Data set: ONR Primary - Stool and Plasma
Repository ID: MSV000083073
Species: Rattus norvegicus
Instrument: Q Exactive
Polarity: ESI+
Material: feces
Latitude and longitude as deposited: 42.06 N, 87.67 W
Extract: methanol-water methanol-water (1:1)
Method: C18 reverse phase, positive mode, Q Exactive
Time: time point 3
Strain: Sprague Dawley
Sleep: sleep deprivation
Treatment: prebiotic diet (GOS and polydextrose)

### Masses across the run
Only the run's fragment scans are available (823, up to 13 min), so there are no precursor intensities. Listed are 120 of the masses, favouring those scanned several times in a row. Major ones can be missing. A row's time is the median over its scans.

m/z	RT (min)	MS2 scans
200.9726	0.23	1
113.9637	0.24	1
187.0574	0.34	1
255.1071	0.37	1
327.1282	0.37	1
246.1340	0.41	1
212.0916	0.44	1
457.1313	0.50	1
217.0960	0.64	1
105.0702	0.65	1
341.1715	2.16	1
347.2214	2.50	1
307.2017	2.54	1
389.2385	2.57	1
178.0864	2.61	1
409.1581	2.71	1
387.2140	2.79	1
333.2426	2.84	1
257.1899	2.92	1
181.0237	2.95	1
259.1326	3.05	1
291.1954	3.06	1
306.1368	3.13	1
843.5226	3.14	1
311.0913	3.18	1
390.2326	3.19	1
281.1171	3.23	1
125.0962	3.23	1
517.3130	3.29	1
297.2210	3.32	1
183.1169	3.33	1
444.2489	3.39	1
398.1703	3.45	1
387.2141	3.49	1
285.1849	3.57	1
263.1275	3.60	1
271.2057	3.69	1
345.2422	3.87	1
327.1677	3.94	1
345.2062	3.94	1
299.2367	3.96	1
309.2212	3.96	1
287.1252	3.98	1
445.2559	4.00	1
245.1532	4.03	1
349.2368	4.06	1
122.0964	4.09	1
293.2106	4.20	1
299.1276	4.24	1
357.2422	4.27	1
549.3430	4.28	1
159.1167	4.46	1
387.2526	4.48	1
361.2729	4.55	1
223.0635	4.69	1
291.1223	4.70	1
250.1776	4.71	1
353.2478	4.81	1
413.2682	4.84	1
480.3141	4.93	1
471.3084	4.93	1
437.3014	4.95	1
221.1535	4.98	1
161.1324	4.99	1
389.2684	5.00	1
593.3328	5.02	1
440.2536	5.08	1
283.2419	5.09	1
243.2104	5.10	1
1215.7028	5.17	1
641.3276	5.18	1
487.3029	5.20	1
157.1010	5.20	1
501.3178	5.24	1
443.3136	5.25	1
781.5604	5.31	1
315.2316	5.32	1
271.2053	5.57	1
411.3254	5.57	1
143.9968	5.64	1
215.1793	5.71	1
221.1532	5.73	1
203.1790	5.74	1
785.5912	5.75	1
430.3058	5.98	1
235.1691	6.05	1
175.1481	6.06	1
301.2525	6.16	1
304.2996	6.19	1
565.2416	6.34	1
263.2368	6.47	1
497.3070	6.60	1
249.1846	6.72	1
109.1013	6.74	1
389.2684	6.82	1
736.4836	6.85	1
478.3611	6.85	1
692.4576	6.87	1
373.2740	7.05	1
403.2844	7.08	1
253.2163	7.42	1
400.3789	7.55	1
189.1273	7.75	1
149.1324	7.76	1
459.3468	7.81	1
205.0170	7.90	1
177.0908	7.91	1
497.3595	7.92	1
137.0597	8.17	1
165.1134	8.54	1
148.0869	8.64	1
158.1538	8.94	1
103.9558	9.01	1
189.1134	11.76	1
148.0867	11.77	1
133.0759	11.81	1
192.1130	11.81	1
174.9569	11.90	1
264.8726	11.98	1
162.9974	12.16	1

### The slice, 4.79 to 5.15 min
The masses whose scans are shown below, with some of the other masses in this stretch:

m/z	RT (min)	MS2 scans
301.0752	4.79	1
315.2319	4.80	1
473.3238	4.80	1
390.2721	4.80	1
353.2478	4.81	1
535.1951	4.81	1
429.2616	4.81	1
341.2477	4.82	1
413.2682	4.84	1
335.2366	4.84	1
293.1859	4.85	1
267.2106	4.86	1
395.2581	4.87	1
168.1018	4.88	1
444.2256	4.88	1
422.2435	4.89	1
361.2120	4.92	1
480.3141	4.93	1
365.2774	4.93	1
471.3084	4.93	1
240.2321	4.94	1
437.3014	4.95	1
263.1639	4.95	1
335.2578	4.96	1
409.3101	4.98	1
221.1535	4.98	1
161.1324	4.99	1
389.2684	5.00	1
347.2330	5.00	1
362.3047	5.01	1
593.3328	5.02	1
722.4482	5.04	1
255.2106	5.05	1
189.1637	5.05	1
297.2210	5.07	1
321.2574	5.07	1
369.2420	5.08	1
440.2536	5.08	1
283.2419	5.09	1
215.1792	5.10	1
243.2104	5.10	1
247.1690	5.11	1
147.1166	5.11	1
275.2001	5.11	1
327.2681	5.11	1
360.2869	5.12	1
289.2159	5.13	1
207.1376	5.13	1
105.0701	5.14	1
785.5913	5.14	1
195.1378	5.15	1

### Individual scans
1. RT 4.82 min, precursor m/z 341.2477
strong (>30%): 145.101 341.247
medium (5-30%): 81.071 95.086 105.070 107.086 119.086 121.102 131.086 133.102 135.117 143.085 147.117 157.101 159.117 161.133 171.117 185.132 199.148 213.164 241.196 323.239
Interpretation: Ion C23H33O2+, likely [M+H-2H2O]+ of C23H36O4; structure open. (p = 0.86). Likely class: Steroids and steroid derivatives.
Annotated peaks:
  341.247 = C23H33O2+ precursor
  241.196 = C18H25+ loss of C5H8O2
  213.164 = C16H21+ loss of C7H12O2
  199.148 = C15H19+ loss of C8H14O2
  171.117 = C13H15+ loss of C10H18O2
  161.133 = C12H17+ loss of C11H16O2
  159.117 = C12H15+ loss of C11H18O2
  157.101 = C12H13+ loss of C11H20O2
  147.117 = C11H15+ loss of C12H18O2
  145.101 = C11H13+ loss of C12H20O2
  143.085 = C11H11+ loss of C12H22O2
  135.117 = C10H15+
  133.102 = C10H13+
  131.086 = C10H11+
  121.102 = C9H13+
  119.086 = C9H11+
  107.086 = C8H11+
  105.070 = C8H9+
  95.086 = C7H11+
  81.071 = C6H9+

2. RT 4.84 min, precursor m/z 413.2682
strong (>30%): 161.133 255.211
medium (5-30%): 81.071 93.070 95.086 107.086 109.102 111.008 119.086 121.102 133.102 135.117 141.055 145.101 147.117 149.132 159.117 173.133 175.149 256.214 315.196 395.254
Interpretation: Composition C26H37O4+; not identified further. (p = 0.97). Likely class: Steroids and steroid derivatives.
Annotated peaks:
  315.196 = C20H27O3+ loss of C6H10O
  255.211 = C19H27+ loss of C7H10O4
  175.149 = C13H19+
  173.133 = C13H17+
  161.133 = C12H17+
  159.117 = C12H15+
  149.132 = C11H17+
  147.117 = C11H15+
  145.101 = C11H13+
  141.055 = C7H9O3+
  135.117 = C10H15+
  133.102 = C10H13+
  121.102 = C9H13+
  119.086 = C9H11+
  111.008 = C5H3O3+
  109.102 = C8H13+
  107.086 = C8H11+
  95.086 = C7H11+
  93.070 = C7H9+
  81.071 = C6H9+

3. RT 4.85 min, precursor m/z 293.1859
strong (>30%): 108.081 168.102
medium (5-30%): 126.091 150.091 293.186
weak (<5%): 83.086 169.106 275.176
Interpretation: Composition C16H25N2O3+; not identified further. (p = 0.98).
Annotated peaks:
  293.186 = C16H25N2O3+ precursor
  168.102 = C9H14NO2+ loss of C7H11NO
  150.091 = C9H12NO+ loss of C7H13NO2
  126.091 = C7H12NO+ loss of C9H13NO2
  108.081 = C7H10N+ loss of C9H15NO3

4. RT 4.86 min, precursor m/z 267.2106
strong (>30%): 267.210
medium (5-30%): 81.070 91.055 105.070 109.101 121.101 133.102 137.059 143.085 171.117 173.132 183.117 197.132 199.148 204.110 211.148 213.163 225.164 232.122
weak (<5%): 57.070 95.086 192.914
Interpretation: Composition C20H27+; not identified further. (p = 1.00).
Possible structures (probability):
  C=CC1(C)C=C2CCC3C(C)(C(=O)O)CCCC3(C)C2CC1 as [M+H-2H2O]+ (0.30)
  CC1C23CCCC2=C2CC4C=C5CCCC5CC4C21C3 as [M+H]+ (0.06)
  none of these (0.64)
Annotated peaks:
  267.210 = C20H27+ precursor
  225.164 = C17H21+ loss of C3H6
  213.163 = C16H21+ loss of C4H6
  211.148 = C16H19+ loss of C4H8
  199.148 = C15H19+ loss of C5H8
  197.132 = C15H17+ loss of C5H10
  183.117 = C14H15+ loss of C6H12
  173.132 = C13H17+ loss of C7H10
  171.117 = C13H15+ loss of C7H12
  143.085 = C11H11+ loss of C9H16
  133.102 = C10H13+ loss of C10H14
  121.101 = C9H13+ loss of C11H14
  109.101 = C8H13+ loss of C12H14
  105.070 = C8H9+ loss of C12H18
  95.086 = C7H11+ loss of C13H16
  91.055 = C7H7+ loss of C13H20
  81.070 = C6H9+ loss of C14H18
  57.070 = C4H9+

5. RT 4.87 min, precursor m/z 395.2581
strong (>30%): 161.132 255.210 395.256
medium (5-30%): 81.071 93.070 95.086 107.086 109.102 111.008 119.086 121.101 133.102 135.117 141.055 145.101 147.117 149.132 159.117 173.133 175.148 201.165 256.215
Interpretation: Composition C26H35O3+; not identified further. This ion alone may not settle the call. (p = 0.91).
Annotated peaks:
  395.256 = C26H35O3+ precursor
  255.210 = C19H27+ loss of C7H8O3
  201.165 = C15H21+ loss of C11H14O3
  175.148 = C13H19+
  173.133 = C13H17+
  161.132 = C12H17+
  159.117 = C12H15+
  149.132 = C11H17+
  147.117 = C11H15+
  145.101 = C11H13+
  141.055 = C7H9O3+
  135.117 = C10H15+
  133.102 = C10H13+
  121.101 = C9H13+
  119.086 = C9H11+
  111.008 = C5H3O3+
  109.102 = C8H13+
  107.086 = C8H11+
  95.086 = C7H11+
  93.070 = C7H9+
  81.071 = C6H9+

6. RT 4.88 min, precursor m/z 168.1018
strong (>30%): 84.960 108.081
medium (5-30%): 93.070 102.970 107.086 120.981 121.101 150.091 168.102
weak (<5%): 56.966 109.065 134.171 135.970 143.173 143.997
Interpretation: Ion C9H14NO2+, likely [M+H]+ of C9H13NO2; structure open. (p = 0.96).
Annotated peaks:
  168.102 = C9H14NO2+ precursor
  150.091 = C9H12NO+ loss of H2O
  108.081 = C7H10N+ loss of C2H4O2
  107.086 = C8H11+ loss of CH3NO2
  93.070 = C7H9+ loss of C2H5NO2

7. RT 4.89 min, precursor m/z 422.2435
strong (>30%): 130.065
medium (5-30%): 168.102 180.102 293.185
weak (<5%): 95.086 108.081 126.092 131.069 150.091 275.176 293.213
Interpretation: Ion C25H32N3O3+, likely [M+H]+ of C25H31N3O3; structure open. (p = 0.90).
Annotated peaks:
  293.185 = C16H25N2O3+ loss of C9H7N
  180.102 = C10H14NO2+
  168.102 = C9H14NO2+
  130.065 = C9H8N+

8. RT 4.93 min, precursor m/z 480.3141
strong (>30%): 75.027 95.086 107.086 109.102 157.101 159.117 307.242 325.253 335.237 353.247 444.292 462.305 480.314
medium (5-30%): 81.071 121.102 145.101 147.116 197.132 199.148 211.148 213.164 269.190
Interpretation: Ion C27H46NO4S+, likely [M+H]+ of C27H45NO4S; structure open. (p = 0.95). Likely class: Steroids and steroid derivatives.
Possible structures for C27H45NO4S [M+H]+ (probability):
  CSCCNC(=O)C=CC(C)C1CCC2C3C(O)C(O)C4CC(O)CCC4(C)C3CCC12C (in silico) (0.11)
  CSCCNC(=O)CC=C(C)C1CCC2C3C(O)CC4CC(O)CCC4(C)C3CC(O)C12C (in silico) (0.04)
  none of these (0.85)
Annotated peaks:
  480.314 = C27H46NO4S+ precursor
  462.305 = C27H44NO3S+ loss of H2O
  335.237 = C24H31O+
  325.253 = C23H33O+
  269.190 = C19H25O+
  213.164 = C16H21+
  211.148 = C16H19+
  199.148 = C15H19+
  197.132 = C15H17+
  159.117 = C12H15+
  157.101 = C12H13+
  147.116 = C11H15+
  145.101 = C11H13+
  121.102 = C9H13+
  109.102 = C8H13+
  107.086 = C8H11+
  95.086 = C7H11+
  81.071 = C6H9+
  75.027 = C3H7S+

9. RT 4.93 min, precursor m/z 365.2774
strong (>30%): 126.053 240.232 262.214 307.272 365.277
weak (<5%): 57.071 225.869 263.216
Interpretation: [M+Na]+ of C19H38N2O3: Lauramidopropyl betaine, CCCCCCCCCCCC(=O)NCCC[N+](C)(C)CC(=O)[O-], or an isomer much like it. (p = 0.94). Likely class: Carboxylic acids and derivatives.
Annotated peaks:
  365.277 = C19H38N2NaO3+ precursor
  307.272 = C17H36N2NaO+ loss of C2H2O2
  262.214 = C15H29NNaO+ loss of C4H9NO2
  240.232 = C15H30NO+ loss of C4H8NNaO2
  126.053 = C4H9NNaO2+
  57.071 = C4H9+

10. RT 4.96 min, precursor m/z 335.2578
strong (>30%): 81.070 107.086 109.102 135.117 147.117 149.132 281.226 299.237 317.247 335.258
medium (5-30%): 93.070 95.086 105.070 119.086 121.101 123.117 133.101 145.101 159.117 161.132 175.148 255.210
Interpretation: [M+H]+ of C21H34O3. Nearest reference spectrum 11-Keto-pregnanediol, CC(O)C1CCC2C3CCC4CC(O)CCC4(C)C3C(=O)CC12C; the fit is partial, so an isomer is as likely. Belongs to Lipids and lipid-like molecules > Steroids and steroid derivatives.
Annotated peaks:
  335.258 = C21H35O3+ precursor
  317.247 = C21H33O2+ loss of H2O
  299.237 = C21H31O+ loss of 2 H2O
  281.226 = C21H29+ loss of 3 H2O
  255.210 = C19H27+
  175.148 = C13H19+ loss of C8H16O3
  161.132 = C12H17+ loss of C9H18O3
  159.117 = C12H15+ loss of C9H20O3
  149.132 = C11H17+ loss of C10H18O3
  147.117 = C11H15+ loss of C10H20O3
  145.101 = C11H13+ loss of C10H22O3
  135.117 = C10H15+
  133.101 = C10H13+
  123.117 = C9H15+
  121.101 = C9H13+
  119.086 = C9H11+
  109.102 = C8H13+
  107.086 = C8H11+
  105.070 = C8H9+
  95.086 = C7H11+

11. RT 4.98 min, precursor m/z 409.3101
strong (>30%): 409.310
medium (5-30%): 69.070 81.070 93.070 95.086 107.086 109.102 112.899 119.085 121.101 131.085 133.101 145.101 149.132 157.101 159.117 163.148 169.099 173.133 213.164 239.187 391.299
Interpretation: Composition C28H41O2+; not identified further. (p = 0.91). Likely class: Steroids and steroid derivatives.
Possible structures for C28H40O2 [M+H]+ (probability):
  C=C(CCC1(C)OC2C3CC1C21CCC2C(=CC=C4CC(O)CCC42C)C31)C(C)C (0.13)
  none of these (0.87)
Annotated peaks:
  409.310 = C28H41O2+ precursor
  391.299 = C28H39O+ loss of H2O
  213.164 = C16H21+ loss of C12H20O2
  173.133 = C13H17+
  163.148 = C12H19+
  159.117 = C12H15+
  157.101 = C12H13+
  149.132 = C11H17+
  145.101 = C11H13+
  133.101 = C10H13+
  131.085 = C10H11+
  121.101 = C9H13+
  119.085 = C9H11+
  109.102 = C8H13+
  107.086 = C8H11+
  95.086 = C7H11+
  93.070 = C7H9+
  81.070 = C6H9+
  69.070 = C5H9+

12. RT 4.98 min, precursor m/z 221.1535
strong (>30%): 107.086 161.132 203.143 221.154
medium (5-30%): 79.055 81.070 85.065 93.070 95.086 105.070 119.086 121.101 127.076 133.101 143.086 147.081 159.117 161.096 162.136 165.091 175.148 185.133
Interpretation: Composition C14H21O2+; not identified further. (p = 1.00).
Annotated peaks:
  221.154 = C14H21O2+ precursor
  203.143 = C14H19O+ loss of H2O
  185.133 = C14H17+ loss of 2 H2O
  175.148 = C13H19+ loss of CH2O2
  165.091 = C10H13O2+ loss of C4H8
  161.132 = C12H17+ loss of C2H4O2
  161.096 = C11H13O+ loss of C3H8O
  159.117 = C12H15+ loss of C2H6O2
  147.081 = C10H11O+ loss of C4H10O
  143.086 = C11H11+
  133.101 = C10H13+ loss of C4H8O2
  127.076 = C7H11O2+ loss of C7H10
  121.101 = C9H13+ loss of C5H8O2
  119.086 = C9H11+ loss of C5H10O2
  107.086 = C8H11+ loss of C6H10O2
  105.070 = C8H9+ loss of C6H12O2
  95.086 = C7H11+ loss of C7H10O2
  93.070 = C7H9+ loss of C7H12O2
  85.065 = C5H9O+ loss of C9H12O
  81.070 = C6H9+ loss of C8H12O2
  79.055 = C6H7+ loss of C8H14O2

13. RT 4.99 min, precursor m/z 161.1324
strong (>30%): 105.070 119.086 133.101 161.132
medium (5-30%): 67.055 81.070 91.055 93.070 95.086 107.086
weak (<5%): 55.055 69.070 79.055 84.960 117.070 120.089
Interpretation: Composition C12H17+; not identified further. (p = 0.99).
Annotated peaks:
  161.132 = C12H17+ precursor
  133.101 = C10H13+ loss of C2H4
  119.086 = C9H11+ loss of C3H6
  117.070 = C9H9+ loss of C3H8
  107.086 = C8H11+ loss of C4H6
  105.070 = C8H9+ loss of C4H8
  95.086 = C7H11+ loss of C5H6
  93.070 = C7H9+ loss of C5H8
  91.055 = C7H7+ loss of C5H10
  81.070 = C6H9+ loss of C6H8
  79.055 = C6H7+ loss of C6H10
  69.070 = C5H9+ loss of C7H8
  67.055 = C5H7+ loss of C7H10

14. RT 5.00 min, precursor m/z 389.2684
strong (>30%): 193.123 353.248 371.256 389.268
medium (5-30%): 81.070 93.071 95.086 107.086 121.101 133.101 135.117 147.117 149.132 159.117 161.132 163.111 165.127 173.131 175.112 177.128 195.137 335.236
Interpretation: Composition C24H37O4+; not identified further. (p = 1.00). Likely class: Steroids and steroid derivatives.
Possible structures for C24H36O4 [M+H]+ (probability):
  3beta-Hydroxy-11-oxo-5beta-chol-8-en-24-oic Acid, CC(CCC(=O)O)C1CCC2C3=C(C(=O)CC21C)C1(C)CCC(O)CC1CC3 (0.18)
  3beta-Hydroxy-7-oxochol-5-en-24-oic Acid, CC(CCC(=O)O)C1CCC2C3C(=O)C=C4CC(O)CCC4(C)C3CCC12C (0.09)
  3,6-Diketocholanic acid, CC(CCC(=O)O)C1CCC2C3CC(=O)C4CC(=O)CCC4(C)C3CCC12C (0.04)
  none of these (0.69)
Annotated peaks:
  389.268 = C24H37O4+ precursor
  353.248 = C24H33O2+ loss of 2 H2O
  195.137 = C12H19O2+ loss of C12H18O2
  193.123 = C12H17O2+ loss of C12H20O2
  177.128 = C12H17O+
  175.112 = C12H15O+
  165.127 = C11H17O+
  163.111 = C11H15O+
  161.132 = C12H17+
  159.117 = C12H15+
  149.132 = C11H17+
  147.117 = C11H15+
  135.117 = C10H15+
  133.101 = C10H13+
  121.101 = C9H13+
  107.086 = C8H11+
  95.086 = C7H11+
  93.071 = C7H9+
  81.070 = C6H9+

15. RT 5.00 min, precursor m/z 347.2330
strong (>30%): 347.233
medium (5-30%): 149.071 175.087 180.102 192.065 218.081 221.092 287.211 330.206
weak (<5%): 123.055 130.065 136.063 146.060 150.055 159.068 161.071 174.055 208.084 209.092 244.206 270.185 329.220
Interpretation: Ion C20H31N2O3+, likely [M+H]+ of C20H30N2O3; structure open. (p = 0.87).
Annotated peaks:
  347.233 = C20H31N2O3+ precursor
  330.206 = C20H28NO3+ loss of NH3
  270.185 = C18H24NO+ loss of C2H7NO2
  244.206 = C17H26N+ loss of C3H5NO3
  221.092 = C11H13N2O3+ loss of C9H18
  218.081 = C12H12NO3+ loss of C8H19N
  209.092 = C10H13N2O3+ loss of C10H18
  208.084 = C10H12N2O3+•
  192.065 = C10H10NO3+ loss of C10H21N
  180.102 = C10H14NO2+ loss of C10H17NO
  175.087 = C10H11N2O+ loss of C10H20O2
  174.055 = C10H8NO2+ loss of C10H23NO
  161.071 = C9H9N2O+ loss of C11H22O2
  159.068 = C10H9NO+•
  150.055 = C8H8NO2+ loss of C12H23NO
  149.071 = C8H9N2O+ loss of C12H22O2
  146.060 = C9H8NO+
  136.063 = C7H8N2O+•
  130.065 = C9H8N+
  123.055 = C6H7N2O+

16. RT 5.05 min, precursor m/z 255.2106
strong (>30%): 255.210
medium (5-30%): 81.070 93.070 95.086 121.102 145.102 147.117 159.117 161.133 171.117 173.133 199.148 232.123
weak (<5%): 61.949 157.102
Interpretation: Composition C19H27+; not identified further. (p = 1.00). Likely class: Steroids and steroid derivatives.
Possible structures (probability):
  Androsterone, CC12CCC3C(CCC4CC(O)CCC43C)C1CCC2=O as [M+H-2H2O]+ (0.29)
  C=C(C)C=CC=C(C)C=CC1=C(C)CC(O)CC1(C)C as [M+H-H2O]+ (0.06)
  CC12C=CCC1C1C(O)CC3CC(O)CCC3(C)C1CC2 as [M+H-2H2O]+ (0.06)
  CC1=C2CCC3C(CC=C4CC(O)CCC43C)C2CC1 as [M+H-H2O]+ (0.03)
  none of these (0.56)
Annotated peaks:
  255.210 = C19H27+ precursor
  199.148 = C15H19+ loss of C4H8
  173.133 = C13H17+ loss of C6H10
  171.117 = C13H15+ loss of C6H12
  161.133 = C12H17+ loss of C7H10
  159.117 = C12H15+ loss of C7H12
  157.102 = C12H13+ loss of C7H14
  147.117 = C11H15+ loss of C8H12
  145.102 = C11H13+ loss of C8H14
  121.102 = C9H13+ loss of C10H14
  95.086 = C7H11+ loss of C12H16
  93.070 = C7H9+ loss of C12H18
  81.070 = C6H9+ loss of C13H18

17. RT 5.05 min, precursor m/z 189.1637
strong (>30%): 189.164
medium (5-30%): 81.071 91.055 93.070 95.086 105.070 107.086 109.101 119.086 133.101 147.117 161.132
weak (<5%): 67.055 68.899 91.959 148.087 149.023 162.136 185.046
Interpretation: Composition C14H21+; not identified further. (p = 1.00).
Annotated peaks:
  189.164 = C14H21+ precursor
  161.132 = C12H17+ loss of C2H4
  147.117 = C11H15+ loss of C3H6
  133.101 = C10H13+ loss of C4H8
  119.086 = C9H11+ loss of C5H10
  109.101 = C8H13+ loss of C6H8
  107.086 = C8H11+ loss of C6H10
  105.070 = C8H9+ loss of C6H12
  95.086 = C7H11+ loss of C7H10
  93.070 = C7H9+ loss of C7H12
  91.055 = C7H7+ loss of C7H14
  81.071 = C6H9+ loss of C8H12
  67.055 = C5H7+ loss of C9H14

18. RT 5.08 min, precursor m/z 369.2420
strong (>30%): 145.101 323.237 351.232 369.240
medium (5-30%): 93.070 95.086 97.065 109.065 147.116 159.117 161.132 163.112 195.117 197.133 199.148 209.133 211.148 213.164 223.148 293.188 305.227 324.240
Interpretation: Composition C24H33O3+; not identified further. (p = 1.00). Likely class: Steroids and steroid derivatives.
Annotated peaks:
  369.240 = C24H33O3+ precursor
  351.232 = C24H31O2+ loss of H2O
  323.237 = C23H31O+ loss of CH2O2
  305.227 = C23H29+ loss of CH2O2 + H2O
  223.148 = C17H19+ loss of C7H14O3
  213.164 = C16H21+ loss of C8H12O3
  211.148 = C16H19+ loss of C8H14O3
  209.133 = C16H17+ loss of C8H16O3
  199.148 = C15H19+ loss of C9H14O3
  197.133 = C15H17+ loss of C9H16O3
  195.117 = C15H15+ loss of C9H18O3
  163.112 = C11H15O+
  161.132 = C12H17+
  159.117 = C12H15+
  147.116 = C11H15+
  145.101 = C11H13+
  109.065 = C7H9O+
  97.065 = C6H9O+
  95.086 = C7H11+
  93.070 = C7H9+

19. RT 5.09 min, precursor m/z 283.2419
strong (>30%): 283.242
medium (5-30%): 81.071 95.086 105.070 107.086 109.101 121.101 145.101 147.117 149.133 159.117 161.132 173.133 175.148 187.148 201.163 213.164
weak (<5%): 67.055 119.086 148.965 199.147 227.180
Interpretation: Composition C21H31+; not identified further. (p = 0.95).
Possible structures for C21H34O2 [M+H-2H2O]+ (probability):
  C=CC1CCC2C3C(O)CC4CC(O)CCC4(C)C3CCC12C (0.13)
  C=CC1CCC2C3CCC4CC(O)CCC4(C)C3CC(O)C12C (0.09)
  none of these (0.78)
Annotated peaks:
  283.242 = C21H31+ precursor
  227.180 = C17H23+ loss of C4H8
  213.164 = C16H21+ loss of C5H10
  201.163 = C15H21+ loss of C6H10
  187.148 = C14H19+ loss of C7H12
  175.148 = C13H19+ loss of C8H12
  173.133 = C13H17+ loss of C8H14
  161.132 = C12H17+ loss of C9H14
  159.117 = C12H15+ loss of C9H16
  149.133 = C11H17+ loss of C10H14
  147.117 = C11H15+ loss of C10H16
  145.101 = C11H13+ loss of C10H18
  121.101 = C9H13+ loss of C12H18
  119.086 = C9H11+ loss of C12H20
  109.101 = C8H13+ loss of C13H18
  107.086 = C8H11+ loss of C13H20
  105.070 = C8H9+ loss of C13H22
  95.086 = C7H11+ loss of C14H20
  81.071 = C6H9+
  67.055 = C5H7+

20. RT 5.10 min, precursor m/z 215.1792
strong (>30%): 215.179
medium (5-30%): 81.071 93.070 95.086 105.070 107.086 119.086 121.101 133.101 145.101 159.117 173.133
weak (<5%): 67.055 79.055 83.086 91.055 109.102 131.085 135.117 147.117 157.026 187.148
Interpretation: Composition C16H23+; not identified further. May be an in-source fragment. (p = 1.00).
Annotated peaks:
  215.179 = C16H23+ precursor
  187.148 = C14H19+ loss of C2H4
  173.133 = C13H17+ loss of C3H6
  159.117 = C12H15+ loss of C4H8
  147.117 = C11H15+ loss of C5H8
  145.101 = C11H13+ loss of C5H10
  135.117 = C10H15+ loss of C6H8
  133.101 = C10H13+ loss of C6H10
  131.085 = C10H11+ loss of C6H12
  121.101 = C9H13+ loss of C7H10
  119.086 = C9H11+ loss of C7H12
  109.102 = C8H13+ loss of C8H10
  107.086 = C8H11+ loss of C8H12
  105.070 = C8H9+ loss of C8H14
  95.086 = C7H11+ loss of C9H12
  93.070 = C7H9+ loss of C9H14
  91.055 = C7H7+ loss of C9H16
  83.086 = C6H11+ loss of C10H12
  81.071 = C6H9+ loss of C10H14
  79.055 = C6H7+ loss of C10H16
  67.055 = C5H7+ loss of C11H16

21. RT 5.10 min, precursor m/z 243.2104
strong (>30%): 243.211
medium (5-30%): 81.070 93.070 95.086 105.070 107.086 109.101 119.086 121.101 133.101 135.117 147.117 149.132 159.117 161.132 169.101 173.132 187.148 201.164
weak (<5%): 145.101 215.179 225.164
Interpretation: Composition C18H27+; not identified further. (p = 1.00).
Annotated peaks:
  243.211 = C18H27+ precursor
  215.179 = C16H23+ loss of C2H4
  201.164 = C15H21+ loss of C3H6
  187.148 = C14H19+ loss of C4H8
  173.132 = C13H17+ loss of C5H10
  161.132 = C12H17+ loss of C6H10
  159.117 = C12H15+ loss of C6H12
  149.132 = C11H17+ loss of C7H10
  147.117 = C11H15+ loss of C7H12
  145.101 = C11H13+ loss of C7H14
  135.117 = C10H15+ loss of C8H12
  133.101 = C10H13+ loss of C8H14
  121.101 = C9H13+ loss of C9H14
  119.086 = C9H11+ loss of C9H16
  109.101 = C8H13+ loss of C10H14
  107.086 = C8H11+ loss of C10H16
  105.070 = C8H9+ loss of C10H18
  95.086 = C7H11+ loss of C11H16
  93.070 = C7H9+ loss of C11H18
  81.070 = C6H9+ loss of C12H18

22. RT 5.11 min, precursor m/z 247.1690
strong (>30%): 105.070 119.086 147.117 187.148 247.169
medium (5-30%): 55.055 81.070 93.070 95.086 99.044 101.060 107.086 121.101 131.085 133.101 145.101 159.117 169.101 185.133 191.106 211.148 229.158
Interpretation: Composition C16H23O2+; not identified further. (p = 1.00).
Annotated peaks:
  247.169 = C16H23O2+ precursor
  229.158 = C16H21O+ loss of H2O
  211.148 = C16H19+ loss of 2 H2O
  191.106 = C12H15O2+ loss of C4H8
  187.148 = C14H19+ loss of C2H4O2
  185.133 = C14H17+ loss of C2H6O2
  169.101 = C13H13+
  159.117 = C12H15+ loss of C4H8O2
  147.117 = C11H15+ loss of C5H8O2
  145.101 = C11H13+ loss of C5H10O2
  133.101 = C10H13+ loss of C6H10O2
  131.085 = C10H11+ loss of C6H12O2
  121.101 = C9H13+ loss of C7H10O2
  119.086 = C9H11+ loss of C7H12O2
  107.086 = C8H11+ loss of C8H12O2
  105.070 = C8H9+ loss of C8H14O2
  101.060 = C5H9O2+ loss of C11H14
  99.044 = C5H7O2+ loss of C11H16
  95.086 = C7H11+ loss of C9H12O2
  93.070 = C7H9+ loss of C9H14O2
  81.070 = C6H9+ loss of C10H14O2
  55.055 = C4H7+ loss of C12H16O2

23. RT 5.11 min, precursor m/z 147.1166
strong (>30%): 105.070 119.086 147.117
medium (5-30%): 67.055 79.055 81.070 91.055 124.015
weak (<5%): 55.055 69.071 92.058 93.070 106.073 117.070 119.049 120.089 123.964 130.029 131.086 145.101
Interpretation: Composition C11H15+; not identified further. (p = 1.00).
Annotated peaks:
  147.117 = C11H15+ precursor
  119.086 = C9H11+ loss of C2H4
  105.070 = C8H9+ loss of C3H6
  93.070 = C7H9+ loss of C4H6
  91.055 = C7H7+ loss of C4H8
  81.070 = C6H9+ loss of C5H6
  79.055 = C6H7+ loss of C5H8
  69.071 = C5H9+ loss of C6H6
  67.055 = C5H7+ loss of C6H8
  55.055 = C4H7+ loss of C7H8

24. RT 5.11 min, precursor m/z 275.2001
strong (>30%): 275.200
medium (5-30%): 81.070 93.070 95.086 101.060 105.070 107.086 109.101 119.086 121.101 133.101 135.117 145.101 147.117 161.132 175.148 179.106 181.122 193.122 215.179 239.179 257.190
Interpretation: Composition C18H27O2+; not identified further. (p = 1.00).
Annotated peaks:
  275.200 = C18H27O2+ precursor
  257.190 = C18H25O+ loss of H2O
  239.179 = C18H23+ loss of 2 H2O
  215.179 = C16H23+ loss of C2H4O2
  193.122 = C12H17O2+ loss of C6H10
  181.122 = C11H17O2+ loss of C7H10
  179.106 = C11H15O2+ loss of C7H12
  175.148 = C13H19+ loss of C5H8O2
  161.132 = C12H17+ loss of C6H10O2
  147.117 = C11H15+ loss of C7H12O2
  145.101 = C11H13+ loss of C7H14O2
  135.117 = C10H15+ loss of C8H12O2
  133.101 = C10H13+ loss of C8H14O2
  121.101 = C9H13+ loss of C9H14O2
  119.086 = C9H11+ loss of C9H16O2
  109.101 = C8H13+ loss of C10H14O2
  107.086 = C8H11+ loss of C10H16O2
  105.070 = C8H9+ loss of C10H18O2
  101.060 = C5H9O2+ loss of C13H18
  95.086 = C7H11+ loss of C11H16O2
  93.070 = C7H9+ loss of C11H18O2
  81.070 = C6H9+ loss of C12H18O2

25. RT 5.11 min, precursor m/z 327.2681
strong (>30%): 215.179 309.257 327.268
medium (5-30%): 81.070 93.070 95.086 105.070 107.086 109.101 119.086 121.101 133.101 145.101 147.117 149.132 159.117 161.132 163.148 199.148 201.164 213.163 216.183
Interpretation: Composition C23H35O+; not identified further. (p = 1.00). Likely class: Steroids and steroid derivatives.
Annotated peaks:
  327.268 = C23H35O+ precursor
  309.257 = C23H33+ loss of H2O
  215.179 = C16H23+ loss of C7H12O
  213.163 = C16H21+ loss of C7H14O
  201.164 = C15H21+ loss of C8H14O
  199.148 = C15H19+ loss of C8H16O
  163.148 = C12H19+ loss of C11H16O
  161.132 = C12H17+ loss of C11H18O
  159.117 = C12H15+ loss of C11H20O
  149.132 = C11H17+ loss of C12H18O
  147.117 = C11H15+ loss of C12H20O
  145.101 = C11H13+ loss of C12H22O
  133.101 = C10H13+ loss of C13H22O
  121.101 = C9H13+
  119.086 = C9H11+
  109.101 = C8H13+
  107.086 = C8H11+
  105.070 = C8H9+
  95.086 = C7H11+
  93.070 = C7H9+
  81.070 = C6H9+

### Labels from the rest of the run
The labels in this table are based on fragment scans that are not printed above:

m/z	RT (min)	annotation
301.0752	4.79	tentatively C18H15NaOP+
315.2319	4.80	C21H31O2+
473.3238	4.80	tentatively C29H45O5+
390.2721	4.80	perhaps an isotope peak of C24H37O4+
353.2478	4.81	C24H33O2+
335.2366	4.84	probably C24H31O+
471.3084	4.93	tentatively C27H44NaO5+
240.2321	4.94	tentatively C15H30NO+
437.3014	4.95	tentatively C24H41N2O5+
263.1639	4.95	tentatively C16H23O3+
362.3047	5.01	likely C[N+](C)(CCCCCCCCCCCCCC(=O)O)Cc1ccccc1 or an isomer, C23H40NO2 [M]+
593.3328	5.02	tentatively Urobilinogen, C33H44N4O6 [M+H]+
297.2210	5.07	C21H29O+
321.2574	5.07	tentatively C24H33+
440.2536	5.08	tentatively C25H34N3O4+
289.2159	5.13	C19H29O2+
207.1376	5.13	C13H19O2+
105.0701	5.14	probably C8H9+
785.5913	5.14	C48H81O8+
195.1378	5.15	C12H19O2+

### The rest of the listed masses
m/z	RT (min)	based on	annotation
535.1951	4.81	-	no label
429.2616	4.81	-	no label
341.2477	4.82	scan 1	probably C23H36O4 [M+H-2H2O]+
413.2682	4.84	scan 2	C26H37O4+
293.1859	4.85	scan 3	C16H25N2O3+
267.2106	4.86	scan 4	C20H27+
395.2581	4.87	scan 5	probably C26H35O3+
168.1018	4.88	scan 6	probably C9H13NO2 [M+H]+
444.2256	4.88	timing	probably [M+Na]+ of the molecule that gives 422.2435 (C25H31N3O3)
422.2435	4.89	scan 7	probably C25H31N3O3 [M+H]+
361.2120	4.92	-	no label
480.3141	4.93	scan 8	probably C27H45NO4S [M+H]+
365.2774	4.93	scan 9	Lauramidopropyl betaine or an isomer, C19H38N2O3 [M+Na]+, usually a lab contaminant
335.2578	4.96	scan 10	tentatively 11-Keto-pregnanediol or an isomer, C21H34O3 [M+H]+
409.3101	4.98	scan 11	C28H41O2+
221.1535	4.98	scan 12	C14H21O2+
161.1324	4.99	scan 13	C12H17+
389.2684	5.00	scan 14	C24H37O4+
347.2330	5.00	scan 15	probably C20H30N2O3 [M+H]+
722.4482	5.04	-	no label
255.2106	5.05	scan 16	C19H27+
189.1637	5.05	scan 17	C14H21+
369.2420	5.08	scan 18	C24H33O3+
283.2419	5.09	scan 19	C21H31+
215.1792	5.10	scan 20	C16H23+
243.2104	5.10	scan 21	C18H27+
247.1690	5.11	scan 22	C16H23O2+
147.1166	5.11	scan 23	C11H15+
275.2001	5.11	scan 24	C18H27O2+
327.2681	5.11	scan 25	C23H35O+
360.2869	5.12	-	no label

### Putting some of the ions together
- At 4.89 min, 2 masses probably come from one molecule, C25H31N3O3: 422.2435 [M+H]+ and 444.2256 [M+Na]+.